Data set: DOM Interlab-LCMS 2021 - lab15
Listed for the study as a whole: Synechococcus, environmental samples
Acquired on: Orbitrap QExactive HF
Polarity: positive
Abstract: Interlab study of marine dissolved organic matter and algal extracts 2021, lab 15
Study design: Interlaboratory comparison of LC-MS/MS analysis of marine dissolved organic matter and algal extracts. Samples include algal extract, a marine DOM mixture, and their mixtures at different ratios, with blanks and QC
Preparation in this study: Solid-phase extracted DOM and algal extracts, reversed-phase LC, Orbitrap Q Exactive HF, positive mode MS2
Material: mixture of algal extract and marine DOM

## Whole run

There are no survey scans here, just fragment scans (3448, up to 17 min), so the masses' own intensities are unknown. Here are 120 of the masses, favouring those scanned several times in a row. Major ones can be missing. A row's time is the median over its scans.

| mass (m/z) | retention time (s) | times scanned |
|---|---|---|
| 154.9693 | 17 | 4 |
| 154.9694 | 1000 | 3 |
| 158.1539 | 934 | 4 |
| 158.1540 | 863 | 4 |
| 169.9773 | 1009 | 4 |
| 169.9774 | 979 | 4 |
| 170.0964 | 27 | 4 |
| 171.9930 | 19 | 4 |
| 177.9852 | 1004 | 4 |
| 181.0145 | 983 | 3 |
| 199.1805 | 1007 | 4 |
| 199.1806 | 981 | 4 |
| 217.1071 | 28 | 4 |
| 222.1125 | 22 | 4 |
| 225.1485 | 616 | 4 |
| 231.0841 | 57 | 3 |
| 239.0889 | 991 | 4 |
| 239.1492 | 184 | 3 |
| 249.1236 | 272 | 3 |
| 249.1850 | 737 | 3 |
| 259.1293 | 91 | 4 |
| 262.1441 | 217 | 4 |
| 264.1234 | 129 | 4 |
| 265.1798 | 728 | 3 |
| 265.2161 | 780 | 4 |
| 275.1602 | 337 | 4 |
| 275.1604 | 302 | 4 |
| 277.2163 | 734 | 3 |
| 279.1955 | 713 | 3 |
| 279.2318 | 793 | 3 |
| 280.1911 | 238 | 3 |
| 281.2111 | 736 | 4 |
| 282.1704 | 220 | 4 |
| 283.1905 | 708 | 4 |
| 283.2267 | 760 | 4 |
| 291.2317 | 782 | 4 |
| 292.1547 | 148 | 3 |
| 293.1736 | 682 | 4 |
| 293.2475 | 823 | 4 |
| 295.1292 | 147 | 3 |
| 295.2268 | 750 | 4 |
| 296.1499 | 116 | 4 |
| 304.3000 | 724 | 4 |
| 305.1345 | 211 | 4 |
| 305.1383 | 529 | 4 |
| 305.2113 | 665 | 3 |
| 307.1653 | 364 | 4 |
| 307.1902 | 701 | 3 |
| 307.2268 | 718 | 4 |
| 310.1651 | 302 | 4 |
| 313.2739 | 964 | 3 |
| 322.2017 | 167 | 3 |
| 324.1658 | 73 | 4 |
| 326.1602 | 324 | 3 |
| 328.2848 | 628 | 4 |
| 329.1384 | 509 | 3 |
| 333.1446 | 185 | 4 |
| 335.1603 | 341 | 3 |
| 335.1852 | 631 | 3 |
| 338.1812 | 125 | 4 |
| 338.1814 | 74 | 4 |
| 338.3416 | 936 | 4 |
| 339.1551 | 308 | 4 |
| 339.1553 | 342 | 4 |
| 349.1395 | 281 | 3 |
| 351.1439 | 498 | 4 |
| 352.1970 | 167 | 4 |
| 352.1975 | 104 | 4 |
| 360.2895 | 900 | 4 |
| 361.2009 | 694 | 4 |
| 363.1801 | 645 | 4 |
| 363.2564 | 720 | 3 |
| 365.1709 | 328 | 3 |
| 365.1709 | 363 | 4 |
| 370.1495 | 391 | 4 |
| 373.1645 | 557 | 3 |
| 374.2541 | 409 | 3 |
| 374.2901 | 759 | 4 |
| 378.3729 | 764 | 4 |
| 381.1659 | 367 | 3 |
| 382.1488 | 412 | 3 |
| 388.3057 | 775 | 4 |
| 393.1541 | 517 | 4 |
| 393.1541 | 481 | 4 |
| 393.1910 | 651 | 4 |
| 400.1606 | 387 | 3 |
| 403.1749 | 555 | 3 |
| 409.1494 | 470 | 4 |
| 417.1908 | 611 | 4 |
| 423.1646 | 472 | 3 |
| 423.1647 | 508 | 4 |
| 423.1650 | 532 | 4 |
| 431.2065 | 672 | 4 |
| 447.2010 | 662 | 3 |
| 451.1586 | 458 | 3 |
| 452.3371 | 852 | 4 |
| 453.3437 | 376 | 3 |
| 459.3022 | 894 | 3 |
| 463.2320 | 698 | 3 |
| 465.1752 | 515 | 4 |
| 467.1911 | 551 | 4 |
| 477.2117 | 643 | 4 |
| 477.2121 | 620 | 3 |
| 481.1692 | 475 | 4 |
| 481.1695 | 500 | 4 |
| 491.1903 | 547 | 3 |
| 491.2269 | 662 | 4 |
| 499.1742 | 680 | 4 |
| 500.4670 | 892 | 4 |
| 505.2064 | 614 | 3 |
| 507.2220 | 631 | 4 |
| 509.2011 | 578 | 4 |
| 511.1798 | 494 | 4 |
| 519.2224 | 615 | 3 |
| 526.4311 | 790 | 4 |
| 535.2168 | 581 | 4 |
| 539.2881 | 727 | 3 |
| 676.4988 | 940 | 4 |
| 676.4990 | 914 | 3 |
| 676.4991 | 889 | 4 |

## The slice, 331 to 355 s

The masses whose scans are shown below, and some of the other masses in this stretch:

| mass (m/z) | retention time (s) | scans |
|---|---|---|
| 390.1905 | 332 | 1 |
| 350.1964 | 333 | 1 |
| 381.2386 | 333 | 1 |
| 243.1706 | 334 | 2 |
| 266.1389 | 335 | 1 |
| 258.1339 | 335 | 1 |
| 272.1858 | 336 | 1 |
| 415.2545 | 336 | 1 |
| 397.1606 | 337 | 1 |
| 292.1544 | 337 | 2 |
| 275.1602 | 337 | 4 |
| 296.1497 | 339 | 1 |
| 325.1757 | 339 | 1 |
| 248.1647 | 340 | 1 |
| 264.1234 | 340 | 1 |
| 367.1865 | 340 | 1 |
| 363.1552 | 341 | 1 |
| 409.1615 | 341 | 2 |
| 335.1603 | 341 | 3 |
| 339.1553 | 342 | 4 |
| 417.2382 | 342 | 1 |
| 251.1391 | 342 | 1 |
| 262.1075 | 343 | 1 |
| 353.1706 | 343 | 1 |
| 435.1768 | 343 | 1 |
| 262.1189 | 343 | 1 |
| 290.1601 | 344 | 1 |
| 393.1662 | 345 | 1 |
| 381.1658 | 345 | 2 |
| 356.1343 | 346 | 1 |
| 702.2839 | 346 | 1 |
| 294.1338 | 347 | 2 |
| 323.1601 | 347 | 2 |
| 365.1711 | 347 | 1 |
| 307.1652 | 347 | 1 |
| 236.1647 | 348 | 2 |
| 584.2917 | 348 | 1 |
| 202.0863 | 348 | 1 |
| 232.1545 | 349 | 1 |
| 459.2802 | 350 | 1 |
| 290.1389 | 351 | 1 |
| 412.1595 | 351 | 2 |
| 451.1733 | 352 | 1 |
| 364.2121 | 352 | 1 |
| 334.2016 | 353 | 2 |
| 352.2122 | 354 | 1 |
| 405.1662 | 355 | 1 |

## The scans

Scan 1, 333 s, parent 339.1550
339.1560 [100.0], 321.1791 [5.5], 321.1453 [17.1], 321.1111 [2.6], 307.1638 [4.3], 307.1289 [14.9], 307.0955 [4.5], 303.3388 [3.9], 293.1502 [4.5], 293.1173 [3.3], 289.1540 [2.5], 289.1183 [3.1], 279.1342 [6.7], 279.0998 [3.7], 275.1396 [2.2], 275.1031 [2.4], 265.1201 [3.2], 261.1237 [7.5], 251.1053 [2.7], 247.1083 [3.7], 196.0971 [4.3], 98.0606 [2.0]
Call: Ion formula C16H23N2O6+; adduct and structure open. Another ion of the same compound would help confirm this.
Fragment ions:
- m/z 98.0606 C5H8NO+
- m/z 196.0971 C10H14NO3+
- m/z 247.1083 C13H15N2O3+ (loss of C3H8O3)
- m/z 261.1237 C14H17N2O3+ (loss of C2H6O3)
- m/z 275.1031 C14H15N2O4+
- m/z 275.1396 C15H19N2O3+ (loss of CH2O2 + H2O)
- m/z 279.1342 C14H19N2O4+ (loss of C2H4O2)
- m/z 289.1183 C15H17N2O4+
- m/z 293.1502 C15H21N2O4+ (loss of CH2O2)
- m/z 307.1289 C15H19N2O5+ (loss of CH4O)
- m/z 321.1453 C16H21N2O5+ (loss of H2O)
- m/z 339.1560 C16H23N2O6+ (precursor)

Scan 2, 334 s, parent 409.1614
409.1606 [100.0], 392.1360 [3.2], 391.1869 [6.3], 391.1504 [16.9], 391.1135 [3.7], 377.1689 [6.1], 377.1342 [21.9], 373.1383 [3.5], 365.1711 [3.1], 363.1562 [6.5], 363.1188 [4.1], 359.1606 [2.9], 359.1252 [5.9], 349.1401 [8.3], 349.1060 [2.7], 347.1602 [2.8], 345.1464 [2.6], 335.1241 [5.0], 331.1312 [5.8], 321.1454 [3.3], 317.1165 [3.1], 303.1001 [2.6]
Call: Losses from the precursor: NH3 to 392.1360, CH2O2 to 363.1562, C2H4O2 to 349.1401, CH2O2 + H2O to 345.1464. No formula scored well. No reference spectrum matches.

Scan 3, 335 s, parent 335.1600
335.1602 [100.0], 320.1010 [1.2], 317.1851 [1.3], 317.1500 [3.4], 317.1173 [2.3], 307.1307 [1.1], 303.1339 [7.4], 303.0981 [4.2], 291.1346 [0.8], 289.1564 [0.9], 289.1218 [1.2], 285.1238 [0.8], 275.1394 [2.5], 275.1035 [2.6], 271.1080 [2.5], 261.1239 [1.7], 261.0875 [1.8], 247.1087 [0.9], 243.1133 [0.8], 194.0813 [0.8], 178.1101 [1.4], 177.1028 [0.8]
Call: Ion formula C17H23N2O5+; adduct and structure open.
Fragment ions:
- m/z 177.1028 C10H13N2O+
- m/z 178.1101 C10H14N2O+•
- m/z 194.0813 C10H12NO3+
- m/z 243.1133 C14H15N2O2+ (loss of C3H8O3)
- m/z 247.1087 C13H15N2O3+ (loss of C4H8O2)
- m/z 261.0875 C13H13N2O4+ (loss of C4H10O)
- m/z 261.1239 C14H17N2O3+ (loss of C3H6O2)
- m/z 271.1080 C15H15N2O3+
- m/z 275.1035 C14H15N2O4+ (loss of C3H8O)
- m/z 275.1394 C15H19N2O3+ (loss of C2H4O2)
- m/z 285.1238 C16H17N2O3+
- m/z 289.1564 C16H21N2O3+ (loss of CH2O2)
- m/z 291.1346 C15H19N2O4+ (loss of C2H4O)
- m/z 303.1339 C16H19N2O4+ (loss of CH4O)
- m/z 307.1307 C15H19N2O5+ (loss of C2H4)
- m/z 317.1500 C17H21N2O4+ (loss of H2O)
- m/z 335.1602 C17H23N2O5+ (precursor)

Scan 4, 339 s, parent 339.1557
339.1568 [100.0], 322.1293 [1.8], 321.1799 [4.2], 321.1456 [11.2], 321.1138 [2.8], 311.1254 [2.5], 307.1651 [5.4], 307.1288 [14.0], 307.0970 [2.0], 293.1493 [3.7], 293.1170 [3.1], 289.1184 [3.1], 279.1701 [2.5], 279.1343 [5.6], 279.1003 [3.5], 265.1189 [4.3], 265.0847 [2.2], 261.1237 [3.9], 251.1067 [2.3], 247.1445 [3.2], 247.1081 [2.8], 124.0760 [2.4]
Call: Ion formula probably C16H23N2O6+. Another ion of the same compound would help confirm this.
Fragment ions:
- m/z 124.0760 C7H10NO+
- m/z 247.1081 C13H15N2O3+ (loss of C3H8O3)
- m/z 247.1445 C14H19N2O2+ (loss of C2H4O4)
- m/z 261.1237 C14H17N2O3+ (loss of C2H6O3)
- m/z 265.1189 C13H17N2O4+ (loss of C3H6O2)
- m/z 279.1343 C14H19N2O4+ (loss of C2H4O2)
- m/z 289.1184 C15H17N2O4+
- m/z 293.1493 C15H21N2O4+ (loss of CH2O2)
- m/z 307.1288 C15H19N2O5+ (loss of CH4O)
- m/z 311.1254 C14H19N2O6+ (loss of C2H4)
- m/z 321.1456 C16H21N2O5+ (loss of H2O)
- m/z 322.1293 C16H20NO6+ (loss of NH3)
- m/z 339.1568 C16H23N2O6+ (precursor)

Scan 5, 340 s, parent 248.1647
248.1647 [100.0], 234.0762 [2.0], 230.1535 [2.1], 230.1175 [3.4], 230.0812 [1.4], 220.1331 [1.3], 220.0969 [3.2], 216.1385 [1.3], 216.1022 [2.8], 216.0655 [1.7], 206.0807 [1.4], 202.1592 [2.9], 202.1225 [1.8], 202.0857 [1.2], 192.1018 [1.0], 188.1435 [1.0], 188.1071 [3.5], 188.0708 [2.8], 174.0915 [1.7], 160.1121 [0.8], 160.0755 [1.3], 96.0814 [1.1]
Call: Ion formula probably C15H22NO2+.
Fragment ions:
- m/z 96.0814 C6H10N+
- m/z 160.0755 C10H10NO+ (loss of C5H12O)
- m/z 160.1121 C11H14N+ (loss of C4H8O2)
- m/z 174.0915 C11H12NO+ (loss of C4H10O)
- m/z 188.1071 C12H14NO+ (loss of C3H8O)
- m/z 188.1435 C13H18N+ (loss of C2H4O2)
- m/z 192.1018 C11H14NO2+ (loss of C4H8)
- m/z 202.1225 C13H16NO+ (loss of C2H6O)
- m/z 202.1592 C14H20N+ (loss of CH2O2)
- m/z 216.1385 C14H18NO+ (loss of CH4O)
- m/z 220.1331 C13H18NO2+ (loss of C2H4)
- m/z 230.1535 C15H20NO+ (loss of H2O)
- m/z 248.1647 C15H22NO2+ (precursor)

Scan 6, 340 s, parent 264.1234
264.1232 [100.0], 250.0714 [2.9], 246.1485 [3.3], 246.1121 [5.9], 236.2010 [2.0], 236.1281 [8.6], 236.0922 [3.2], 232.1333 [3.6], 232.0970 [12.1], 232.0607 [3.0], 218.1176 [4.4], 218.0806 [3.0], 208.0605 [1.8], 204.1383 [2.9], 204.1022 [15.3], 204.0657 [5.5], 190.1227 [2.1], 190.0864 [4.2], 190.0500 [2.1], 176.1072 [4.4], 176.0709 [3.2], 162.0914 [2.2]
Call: Ion formula C14H18NO4+; adduct and structure open.
Fragment ions:
- m/z 162.0914 C10H12NO+
- m/z 176.0709 C10H10NO2+ (loss of C4H8O2)
- m/z 176.1072 C11H14NO+ (loss of C3H4O3)
- m/z 190.0500 C10H8NO3+ (loss of C4H10O)
- m/z 190.0864 C11H12NO2+ (loss of C3H6O2)
- m/z 190.1227 C12H16NO+ (loss of C2H2O3)
- m/z 204.0657 C11H10NO3+ (loss of C3H8O)
- m/z 204.1022 C12H14NO2+ (loss of C2H4O2)
- m/z 208.0605 C10H10NO4+ (loss of C4H8)
- m/z 218.1176 C13H16NO2+ (loss of CH2O2)
- m/z 232.0970 C13H14NO3+ (loss of CH4O)
- m/z 236.0922 C12H14NO4+ (loss of C2H4)
- m/z 236.1281 C13H18NO3+ (loss of CO)
- m/z 246.1121 C14H16NO3+ (loss of H2O)
- m/z 264.1232 C14H18NO4+ (precursor)

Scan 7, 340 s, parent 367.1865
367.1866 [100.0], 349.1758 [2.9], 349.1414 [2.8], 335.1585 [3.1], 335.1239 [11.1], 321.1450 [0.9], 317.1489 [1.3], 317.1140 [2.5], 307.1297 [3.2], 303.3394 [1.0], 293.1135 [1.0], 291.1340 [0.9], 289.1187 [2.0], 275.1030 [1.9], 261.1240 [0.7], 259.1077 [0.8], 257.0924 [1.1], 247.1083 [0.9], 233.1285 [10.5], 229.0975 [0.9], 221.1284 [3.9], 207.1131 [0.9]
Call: Ion formula probably C18H27N2O6+.

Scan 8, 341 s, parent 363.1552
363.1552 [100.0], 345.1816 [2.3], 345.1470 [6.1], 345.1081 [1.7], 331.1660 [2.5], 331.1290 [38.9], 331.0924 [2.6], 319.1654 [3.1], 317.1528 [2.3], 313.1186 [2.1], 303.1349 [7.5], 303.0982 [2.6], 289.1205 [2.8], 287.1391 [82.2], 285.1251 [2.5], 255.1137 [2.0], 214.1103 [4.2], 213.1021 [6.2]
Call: Ion formula C18H23N2O6+; adduct and structure open.
Fragment ions:
- m/z 213.1021 C13H13N2O+
- m/z 287.1391 C16H19N2O3+ (loss of C2H4O3)
- m/z 303.1349 C16H19N2O4+ (loss of C2H4O2)
- m/z 331.1290 C17H19N2O5+ (loss of CH4O)
- m/z 363.1552 C18H23N2O6+ (precursor)

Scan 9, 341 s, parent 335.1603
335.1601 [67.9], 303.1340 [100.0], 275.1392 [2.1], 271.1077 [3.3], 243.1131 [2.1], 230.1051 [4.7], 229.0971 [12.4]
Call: Ion formula C17H23N2O5+; adduct and structure open.
Fragment ions:
- m/z 229.0971 C13H13N2O2+
- m/z 303.1340 C16H19N2O4+ (loss of CH4O)
- m/z 335.1601 C17H23N2O5+ (precursor)

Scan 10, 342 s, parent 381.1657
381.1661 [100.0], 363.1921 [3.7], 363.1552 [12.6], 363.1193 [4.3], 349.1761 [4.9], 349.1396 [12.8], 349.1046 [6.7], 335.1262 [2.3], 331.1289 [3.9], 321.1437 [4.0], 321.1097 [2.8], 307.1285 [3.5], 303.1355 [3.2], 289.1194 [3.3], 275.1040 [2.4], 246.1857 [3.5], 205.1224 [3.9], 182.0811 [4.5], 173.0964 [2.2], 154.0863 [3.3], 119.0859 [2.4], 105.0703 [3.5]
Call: Ion formula C18H25N2O7+; adduct and structure open. Another ion of the same compound would help confirm this.
Fragment ions:
- m/z 105.0703 C8H9+
- m/z 119.0859 C9H11+
- m/z 154.0863 C8H12NO2+
- m/z 173.0964 C12H13O+
- m/z 182.0811 C9H12NO3+
- m/z 205.1224 C13H17O2+
- m/z 246.1857 C16H24NO+
- m/z 275.1040 C14H15N2O4+
- m/z 289.1194 C15H17N2O4+ (loss of C3H8O3)
- m/z 303.1355 C16H19N2O4+ (loss of C2H6O3)
- m/z 307.1285 C15H19N2O5+ (loss of C3H6O2)
- m/z 321.1097 C15H17N2O6+ (loss of C3H8O)
- m/z 331.1289 C17H19N2O5+
- m/z 349.1396 C17H21N2O6+ (loss of CH4O)
- m/z 363.1552 C18H23N2O6+ (loss of H2O)
- m/z 381.1661 C18H25N2O7+ (precursor)

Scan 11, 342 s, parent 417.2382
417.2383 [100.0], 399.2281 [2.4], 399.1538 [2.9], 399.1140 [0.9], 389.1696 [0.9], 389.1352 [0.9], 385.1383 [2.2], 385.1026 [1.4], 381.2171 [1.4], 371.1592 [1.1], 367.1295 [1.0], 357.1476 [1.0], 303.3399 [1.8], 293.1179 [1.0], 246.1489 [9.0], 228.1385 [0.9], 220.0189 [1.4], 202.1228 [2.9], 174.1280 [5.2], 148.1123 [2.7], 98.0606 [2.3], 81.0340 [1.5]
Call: Likely formula C23H32N2O5 ([M+H]+, ion C23H33N2O5+).
Fragment ions:
- m/z 81.0340 C5H5O+
- m/z 98.0606 C5H8NO+
- m/z 148.1123 C10H14N+
- m/z 174.1280 C12H16N+
- m/z 202.1228 C13H16NO+
- m/z 228.1385 C15H18NO+
- m/z 246.1489 C15H20NO2+
- m/z 381.2171 C23H29N2O3+ (loss of 2 H2O)
- m/z 399.2281 C23H31N2O4+ (loss of H2O)
- m/z 417.2383 C23H33N2O5+ (precursor)

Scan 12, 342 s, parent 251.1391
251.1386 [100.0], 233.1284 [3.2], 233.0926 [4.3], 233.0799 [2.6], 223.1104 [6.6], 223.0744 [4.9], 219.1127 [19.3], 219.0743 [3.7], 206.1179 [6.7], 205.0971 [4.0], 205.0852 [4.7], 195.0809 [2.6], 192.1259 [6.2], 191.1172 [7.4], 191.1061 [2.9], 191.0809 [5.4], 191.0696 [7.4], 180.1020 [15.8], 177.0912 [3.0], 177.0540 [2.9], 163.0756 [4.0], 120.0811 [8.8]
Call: Ion formula C13H19N2O3+; adduct and structure open.
Fragment ions:
- m/z 120.0811 C8H10N+
- m/z 163.0756 C10H11O2+ (loss of C3H8N2O)
- m/z 177.0540 C10H9O3+ (loss of C3H10N2)
- m/z 177.0912 C11H13O2+ (loss of C2H6N2O)
- m/z 180.1020 C10H14NO2+ (loss of C3H5NO)
- m/z 191.0809 C10H11N2O2+ (loss of C3H8O)
- m/z 191.1061 C12H15O2+ (loss of CH4N2O)
- m/z 192.1259 C11H16N2O+•
- m/z 205.0971 C11H13N2O2+ (loss of C2H6O)
- m/z 206.1179 C12H16NO2+ (loss of CH3NO)
- m/z 219.1127 C12H15N2O2+ (loss of CH4O)
- m/z 233.1284 C13H17N2O2+ (loss of H2O)
- m/z 251.1386 C13H19N2O3+ (precursor)

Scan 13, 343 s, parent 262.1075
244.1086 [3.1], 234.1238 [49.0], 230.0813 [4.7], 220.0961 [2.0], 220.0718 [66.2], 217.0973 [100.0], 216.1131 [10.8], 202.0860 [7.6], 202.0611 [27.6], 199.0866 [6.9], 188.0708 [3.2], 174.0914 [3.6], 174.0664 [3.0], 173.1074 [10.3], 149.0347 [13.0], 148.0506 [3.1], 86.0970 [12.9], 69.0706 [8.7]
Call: Small ions: 86.0970 C5H12N+, 69.0706 C5H9+. No formula scored well. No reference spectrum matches.

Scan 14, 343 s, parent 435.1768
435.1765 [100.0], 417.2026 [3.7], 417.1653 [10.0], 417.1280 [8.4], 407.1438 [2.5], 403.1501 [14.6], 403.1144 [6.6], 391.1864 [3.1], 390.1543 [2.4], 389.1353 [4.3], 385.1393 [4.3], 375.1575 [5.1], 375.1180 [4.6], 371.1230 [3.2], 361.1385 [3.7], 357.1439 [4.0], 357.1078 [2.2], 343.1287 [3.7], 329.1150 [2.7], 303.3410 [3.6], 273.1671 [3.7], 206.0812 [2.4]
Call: Losses from the precursor: CH4O to 403.1501, C2H6O to 389.1353, C2H4O2 to 375.1575. No formula scored well. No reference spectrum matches.

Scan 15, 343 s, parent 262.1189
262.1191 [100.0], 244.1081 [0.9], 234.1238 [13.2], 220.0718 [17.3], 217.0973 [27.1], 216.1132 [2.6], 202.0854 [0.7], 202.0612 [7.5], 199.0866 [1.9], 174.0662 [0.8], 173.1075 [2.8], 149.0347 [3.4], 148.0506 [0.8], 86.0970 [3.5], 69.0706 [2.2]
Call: Putatively Imazapyr (C13H15N3O3, [M+H]+): CC(C)C1(C)N=C(c2ncccc2C(=O)O)NC1=O Isomers are not excluded.
Fragment ions:
- m/z 69.0706 C5H9+
- m/z 86.0970 C5H12N+
- m/z 148.0506 C7H6N3O+
- m/z 149.0347 C7H5N2O2+
- m/z 173.1075 C11H13N2+ (loss of C2H3NO3)
- m/z 174.0662 C9H8N3O+ (loss of C4H8O2)
- m/z 199.0866 C12H11N2O+ (loss of CH5NO2)
- m/z 202.0612 C10H8N3O2+ (loss of C3H8O)
- m/z 216.1132 C12H14N3O+ (loss of CH2O2)
- m/z 217.0973 C12H13N2O2+ (loss of CH3NO)
- m/z 220.0718 C10H10N3O3+ (loss of C3H6)
- m/z 234.1238 C12H16N3O2+ (loss of CO)
- m/z 244.1081 C13H14N3O2+ (loss of H2O)
- m/z 262.1191 C13H16N3O3+ (precursor)

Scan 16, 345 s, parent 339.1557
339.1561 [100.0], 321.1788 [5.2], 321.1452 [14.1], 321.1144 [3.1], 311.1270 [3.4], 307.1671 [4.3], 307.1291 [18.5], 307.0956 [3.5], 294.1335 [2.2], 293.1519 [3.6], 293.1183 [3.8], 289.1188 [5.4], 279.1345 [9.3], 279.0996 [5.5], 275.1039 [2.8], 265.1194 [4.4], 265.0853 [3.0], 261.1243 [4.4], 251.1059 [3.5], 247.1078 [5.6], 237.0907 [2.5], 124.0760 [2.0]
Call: Ion formula C16H23N2O6+; adduct and structure open. Another ion of the same compound would help confirm this.
Fragment ions:
- m/z 124.0760 C7H10NO+
- m/z 247.1078 C13H15N2O3+ (loss of C3H8O3)
- m/z 261.1243 C14H17N2O3+ (loss of C2H6O3)
- m/z 265.1194 C13H17N2O4+ (loss of C3H6O2)
- m/z 275.1039 C14H15N2O4+
- m/z 279.1345 C14H19N2O4+ (loss of C2H4O2)
- m/z 289.1188 C15H17N2O4+
- m/z 294.1335 C15H20NO5+ (loss of CH3NO)
- m/z 307.1291 C15H19N2O5+ (loss of CH4O)
- m/z 321.1452 C16H21N2O5+ (loss of H2O)
- m/z 339.1561 C16H23N2O6+ (precursor)

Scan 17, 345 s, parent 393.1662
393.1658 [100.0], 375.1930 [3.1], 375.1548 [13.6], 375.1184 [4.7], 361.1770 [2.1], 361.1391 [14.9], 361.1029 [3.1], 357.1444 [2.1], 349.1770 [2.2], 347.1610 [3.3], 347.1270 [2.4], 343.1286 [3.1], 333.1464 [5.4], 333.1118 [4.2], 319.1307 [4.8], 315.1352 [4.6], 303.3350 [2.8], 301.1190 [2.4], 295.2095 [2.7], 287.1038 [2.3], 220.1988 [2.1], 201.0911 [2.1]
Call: Ion formula probably C19H25N2O7+.
Fragment ions:
- m/z 201.0911 C13H13O2+
- m/z 287.1038 C15H15N2O4+
- m/z 301.1190 C16H17N2O4+ (loss of C3H8O3)
- m/z 315.1352 C17H19N2O4+ (loss of C2H6O3)
- m/z 319.1307 C16H19N2O5+ (loss of C3H6O2)
- m/z 333.1464 C17H21N2O5+ (loss of C2H4O2)
- m/z 343.1286 C18H19N2O5+
- m/z 347.1610 C18H23N2O5+ (loss of CH2O2)
- m/z 349.1770 C18H25N2O5+ (loss of CO2)
- m/z 357.1444 C19H21N2O5+ (loss of 2 H2O)
- m/z 361.1391 C18H21N2O6+ (loss of CH4O)
- m/z 375.1548 C19H23N2O6+ (loss of H2O)
- m/z 393.1658 C19H25N2O7+ (precursor)

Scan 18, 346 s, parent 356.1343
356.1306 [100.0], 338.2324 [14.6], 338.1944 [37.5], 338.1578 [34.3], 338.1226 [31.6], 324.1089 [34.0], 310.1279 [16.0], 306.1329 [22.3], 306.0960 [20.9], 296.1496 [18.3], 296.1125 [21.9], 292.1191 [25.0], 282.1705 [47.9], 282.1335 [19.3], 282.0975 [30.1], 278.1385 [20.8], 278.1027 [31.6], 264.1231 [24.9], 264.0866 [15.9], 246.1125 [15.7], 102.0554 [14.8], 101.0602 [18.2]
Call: Likely formula C16H21NO8 ([M+H]+, ion C16H22NO8+).
Fragment ions:
- m/z 101.0602 C5H9O2+
- m/z 102.0554 C4H8NO2+
- m/z 246.1125 C14H16NO3+
- m/z 264.0866 C13H14NO5+ (loss of C3H8O3)
- m/z 264.1231 C14H18NO4+ (loss of C2H4O4)
- m/z 278.1027 C14H16NO5+ (loss of C2H6O3)
- m/z 278.1385 C15H20NO4+ (loss of CH2O4)
- m/z 282.0975 C13H16NO6+ (loss of C3H6O2)
- m/z 282.1335 C14H20NO5+ (loss of C2H2O3)
- m/z 292.1191 C15H18NO5+ (loss of CH2O2 + H2O)
- m/z 296.1125 C14H18NO6+ (loss of C2H4O2)
- m/z 310.1279 C15H20NO6+ (loss of CH2O2)
- m/z 324.1089 C15H18NO7+ (loss of CH4O)
- m/z 356.1306 C16H22NO8+ (precursor)

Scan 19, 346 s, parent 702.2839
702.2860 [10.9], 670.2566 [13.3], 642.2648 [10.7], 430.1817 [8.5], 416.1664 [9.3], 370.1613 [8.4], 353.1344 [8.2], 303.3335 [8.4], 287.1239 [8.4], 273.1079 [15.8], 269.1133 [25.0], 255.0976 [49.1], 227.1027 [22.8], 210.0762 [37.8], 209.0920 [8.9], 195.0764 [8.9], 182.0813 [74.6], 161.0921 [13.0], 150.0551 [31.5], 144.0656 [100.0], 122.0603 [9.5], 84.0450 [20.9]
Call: Ion formula probably C29H44N5O15+.
Fragment ions:
- m/z 84.0450 C4H6NO+
- m/z 122.0603 C7H8NO+
- m/z 144.0656 C6H10NO3+
- m/z 150.0551 C8H8NO2+
- m/z 161.0921 C6H13N2O3+
- m/z 182.0813 C9H12NO3+
- m/z 195.0764 C9H11N2O3+
- m/z 209.0920 C10H13N2O3+
- m/z 210.0762 C10H12NO4+
- m/z 227.1027 C10H15N2O4+
- m/z 255.0976 C11H15N2O5+
- m/z 269.1133 C12H17N2O5+
- m/z 273.1079 C11H17N2O6+
- m/z 287.1239 C12H19N2O6+
- m/z 370.1613 C16H24N3O7+
- m/z 416.1664 C17H26N3O9+
- m/z 430.1817 C18H28N3O9+
- m/z 670.2566 C28H40N5O14+ (loss of CH4O)
- m/z 702.2860 C29H44N5O15+ (precursor)

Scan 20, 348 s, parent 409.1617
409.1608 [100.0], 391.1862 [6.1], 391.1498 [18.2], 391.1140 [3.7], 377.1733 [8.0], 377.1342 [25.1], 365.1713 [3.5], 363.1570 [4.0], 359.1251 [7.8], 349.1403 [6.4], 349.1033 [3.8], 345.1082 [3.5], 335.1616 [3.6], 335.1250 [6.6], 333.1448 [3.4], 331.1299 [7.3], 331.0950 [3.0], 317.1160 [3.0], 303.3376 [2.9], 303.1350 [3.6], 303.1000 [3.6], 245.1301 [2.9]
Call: Losses from the precursor: CH2O2 to 363.1570, C2H4O2 to 349.1403, C2H2O3 to 335.1616. No formula scored well. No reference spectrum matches.

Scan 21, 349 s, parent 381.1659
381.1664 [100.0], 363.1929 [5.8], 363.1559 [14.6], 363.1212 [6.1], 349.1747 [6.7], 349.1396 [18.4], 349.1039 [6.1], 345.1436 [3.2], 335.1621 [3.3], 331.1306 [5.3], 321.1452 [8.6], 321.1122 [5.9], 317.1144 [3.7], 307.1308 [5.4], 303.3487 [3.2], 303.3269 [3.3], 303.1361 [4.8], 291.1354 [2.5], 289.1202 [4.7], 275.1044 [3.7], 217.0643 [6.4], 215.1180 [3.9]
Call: Ion formula probably C18H25N2O7+. This scan alone may not settle the call.
Fragment ions:
- m/z 215.1180 C13H15N2O+
- m/z 217.0643 C16H9O+
- m/z 291.1354 C15H19N2O4+ (loss of C3H6O3)
- m/z 317.1144 C16H17N2O5+
- m/z 321.1452 C16H21N2O5+ (loss of C2H4O2)
- m/z 331.1306 C17H19N2O5+
- m/z 335.1621 C17H23N2O5+ (loss of CH2O2)
- m/z 349.1396 C17H21N2O6+ (loss of CH4O)
- m/z 363.1559 C18H23N2O6+ (loss of H2O)
- m/z 381.1664 C18H25N2O7+ (precursor)

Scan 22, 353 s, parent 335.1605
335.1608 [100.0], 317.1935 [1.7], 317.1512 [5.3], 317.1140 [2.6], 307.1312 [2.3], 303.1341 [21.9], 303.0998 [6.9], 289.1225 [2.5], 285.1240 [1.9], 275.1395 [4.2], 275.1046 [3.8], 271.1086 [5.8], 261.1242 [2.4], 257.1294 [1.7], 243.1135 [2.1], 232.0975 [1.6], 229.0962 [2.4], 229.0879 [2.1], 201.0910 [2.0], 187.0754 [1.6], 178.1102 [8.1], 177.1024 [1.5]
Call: Ion formula C17H23N2O5+; adduct and structure open.
Fragment ions:
- m/z 177.1024 C10H13N2O+
- m/z 178.1102 C10H14N2O+•
- m/z 187.0754 C12H11O2+
- m/z 201.0910 C13H13O2+
- m/z 232.0975 C13H14NO3+
- m/z 243.1135 C14H15N2O2+ (loss of C3H8O3)
- m/z 257.1294 C15H17N2O2+ (loss of C2H6O3)
- m/z 261.1242 C14H17N2O3+ (loss of C3H6O2)
- m/z 271.1086 C15H15N2O3+
- m/z 275.1395 C15H19N2O3+ (loss of C2H4O2)
- m/z 285.1240 C16H17N2O3+
- m/z 303.1341 C16H19N2O4+ (loss of CH4O)
- m/z 317.1512 C17H21N2O4+ (loss of H2O)
- m/z 335.1608 C17H23N2O5+ (precursor)

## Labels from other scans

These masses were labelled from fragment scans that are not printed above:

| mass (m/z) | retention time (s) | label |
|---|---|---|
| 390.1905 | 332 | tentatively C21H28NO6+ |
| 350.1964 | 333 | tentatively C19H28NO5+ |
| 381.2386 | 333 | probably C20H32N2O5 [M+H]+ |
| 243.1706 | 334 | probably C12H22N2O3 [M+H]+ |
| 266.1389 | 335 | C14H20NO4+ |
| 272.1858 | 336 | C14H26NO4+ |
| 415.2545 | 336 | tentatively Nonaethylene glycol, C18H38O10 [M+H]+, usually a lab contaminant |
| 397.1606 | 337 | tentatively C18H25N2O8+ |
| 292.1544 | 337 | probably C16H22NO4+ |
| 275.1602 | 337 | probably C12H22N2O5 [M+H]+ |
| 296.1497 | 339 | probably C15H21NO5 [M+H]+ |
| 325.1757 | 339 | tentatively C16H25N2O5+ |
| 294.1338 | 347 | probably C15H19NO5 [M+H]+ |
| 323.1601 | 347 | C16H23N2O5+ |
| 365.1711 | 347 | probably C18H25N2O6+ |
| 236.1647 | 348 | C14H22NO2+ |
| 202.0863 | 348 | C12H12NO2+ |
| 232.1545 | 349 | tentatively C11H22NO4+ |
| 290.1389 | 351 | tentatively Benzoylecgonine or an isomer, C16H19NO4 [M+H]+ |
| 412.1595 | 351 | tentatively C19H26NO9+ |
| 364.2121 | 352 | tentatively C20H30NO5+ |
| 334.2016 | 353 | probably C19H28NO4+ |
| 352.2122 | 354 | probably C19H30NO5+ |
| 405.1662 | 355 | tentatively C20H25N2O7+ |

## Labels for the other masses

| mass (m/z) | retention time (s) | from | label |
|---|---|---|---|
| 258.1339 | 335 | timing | probably [M+H-NH3]+ of the molecule that gives 275.1602 (C12H22N2O5) |
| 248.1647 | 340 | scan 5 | tentatively C15H22NO2+ |
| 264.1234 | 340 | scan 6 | C14H18NO4+ |
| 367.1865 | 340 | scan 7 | tentatively C18H27N2O6+ |
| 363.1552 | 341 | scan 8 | C18H23N2O6+ |
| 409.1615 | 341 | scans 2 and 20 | no label |
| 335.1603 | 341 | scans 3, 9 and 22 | C17H23N2O5+ |
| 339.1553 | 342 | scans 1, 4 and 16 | probably C16H23N2O6+ |
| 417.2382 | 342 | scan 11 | probably C23H32N2O5 [M+H]+ |
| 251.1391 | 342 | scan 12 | C13H19N2O3+ |
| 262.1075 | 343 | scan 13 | no label |
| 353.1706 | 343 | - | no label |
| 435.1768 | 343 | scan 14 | no label |
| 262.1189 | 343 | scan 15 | putatively Imazapyr, C13H15N3O3 [M+H]+ |
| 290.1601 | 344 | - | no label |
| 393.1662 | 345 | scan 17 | tentatively C19H25N2O7+ |
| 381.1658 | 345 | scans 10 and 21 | probably C18H25N2O7+ |
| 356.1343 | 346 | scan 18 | probably C16H21NO8 [M+H]+ |
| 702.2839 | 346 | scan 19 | tentatively C29H44N5O15+ |
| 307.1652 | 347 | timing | probably [M+NH4]+ of the molecule that gives 290.1389 (tentatively Benzoylecgonine or an isomer) |
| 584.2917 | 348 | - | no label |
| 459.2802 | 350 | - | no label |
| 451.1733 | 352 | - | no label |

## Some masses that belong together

- At 337 s, 2 masses probably come from one molecule, C12H22N2O5: 275.1602 [M+H]+ and 258.1339 [M+H-NH3]+.
- At 351 s, 2 masses probably come from one molecule, tentatively Benzoylecgonine or an isomer (C16H19NO4): 290.1389 [M+H]+ and 307.1652 [M+NH4]+.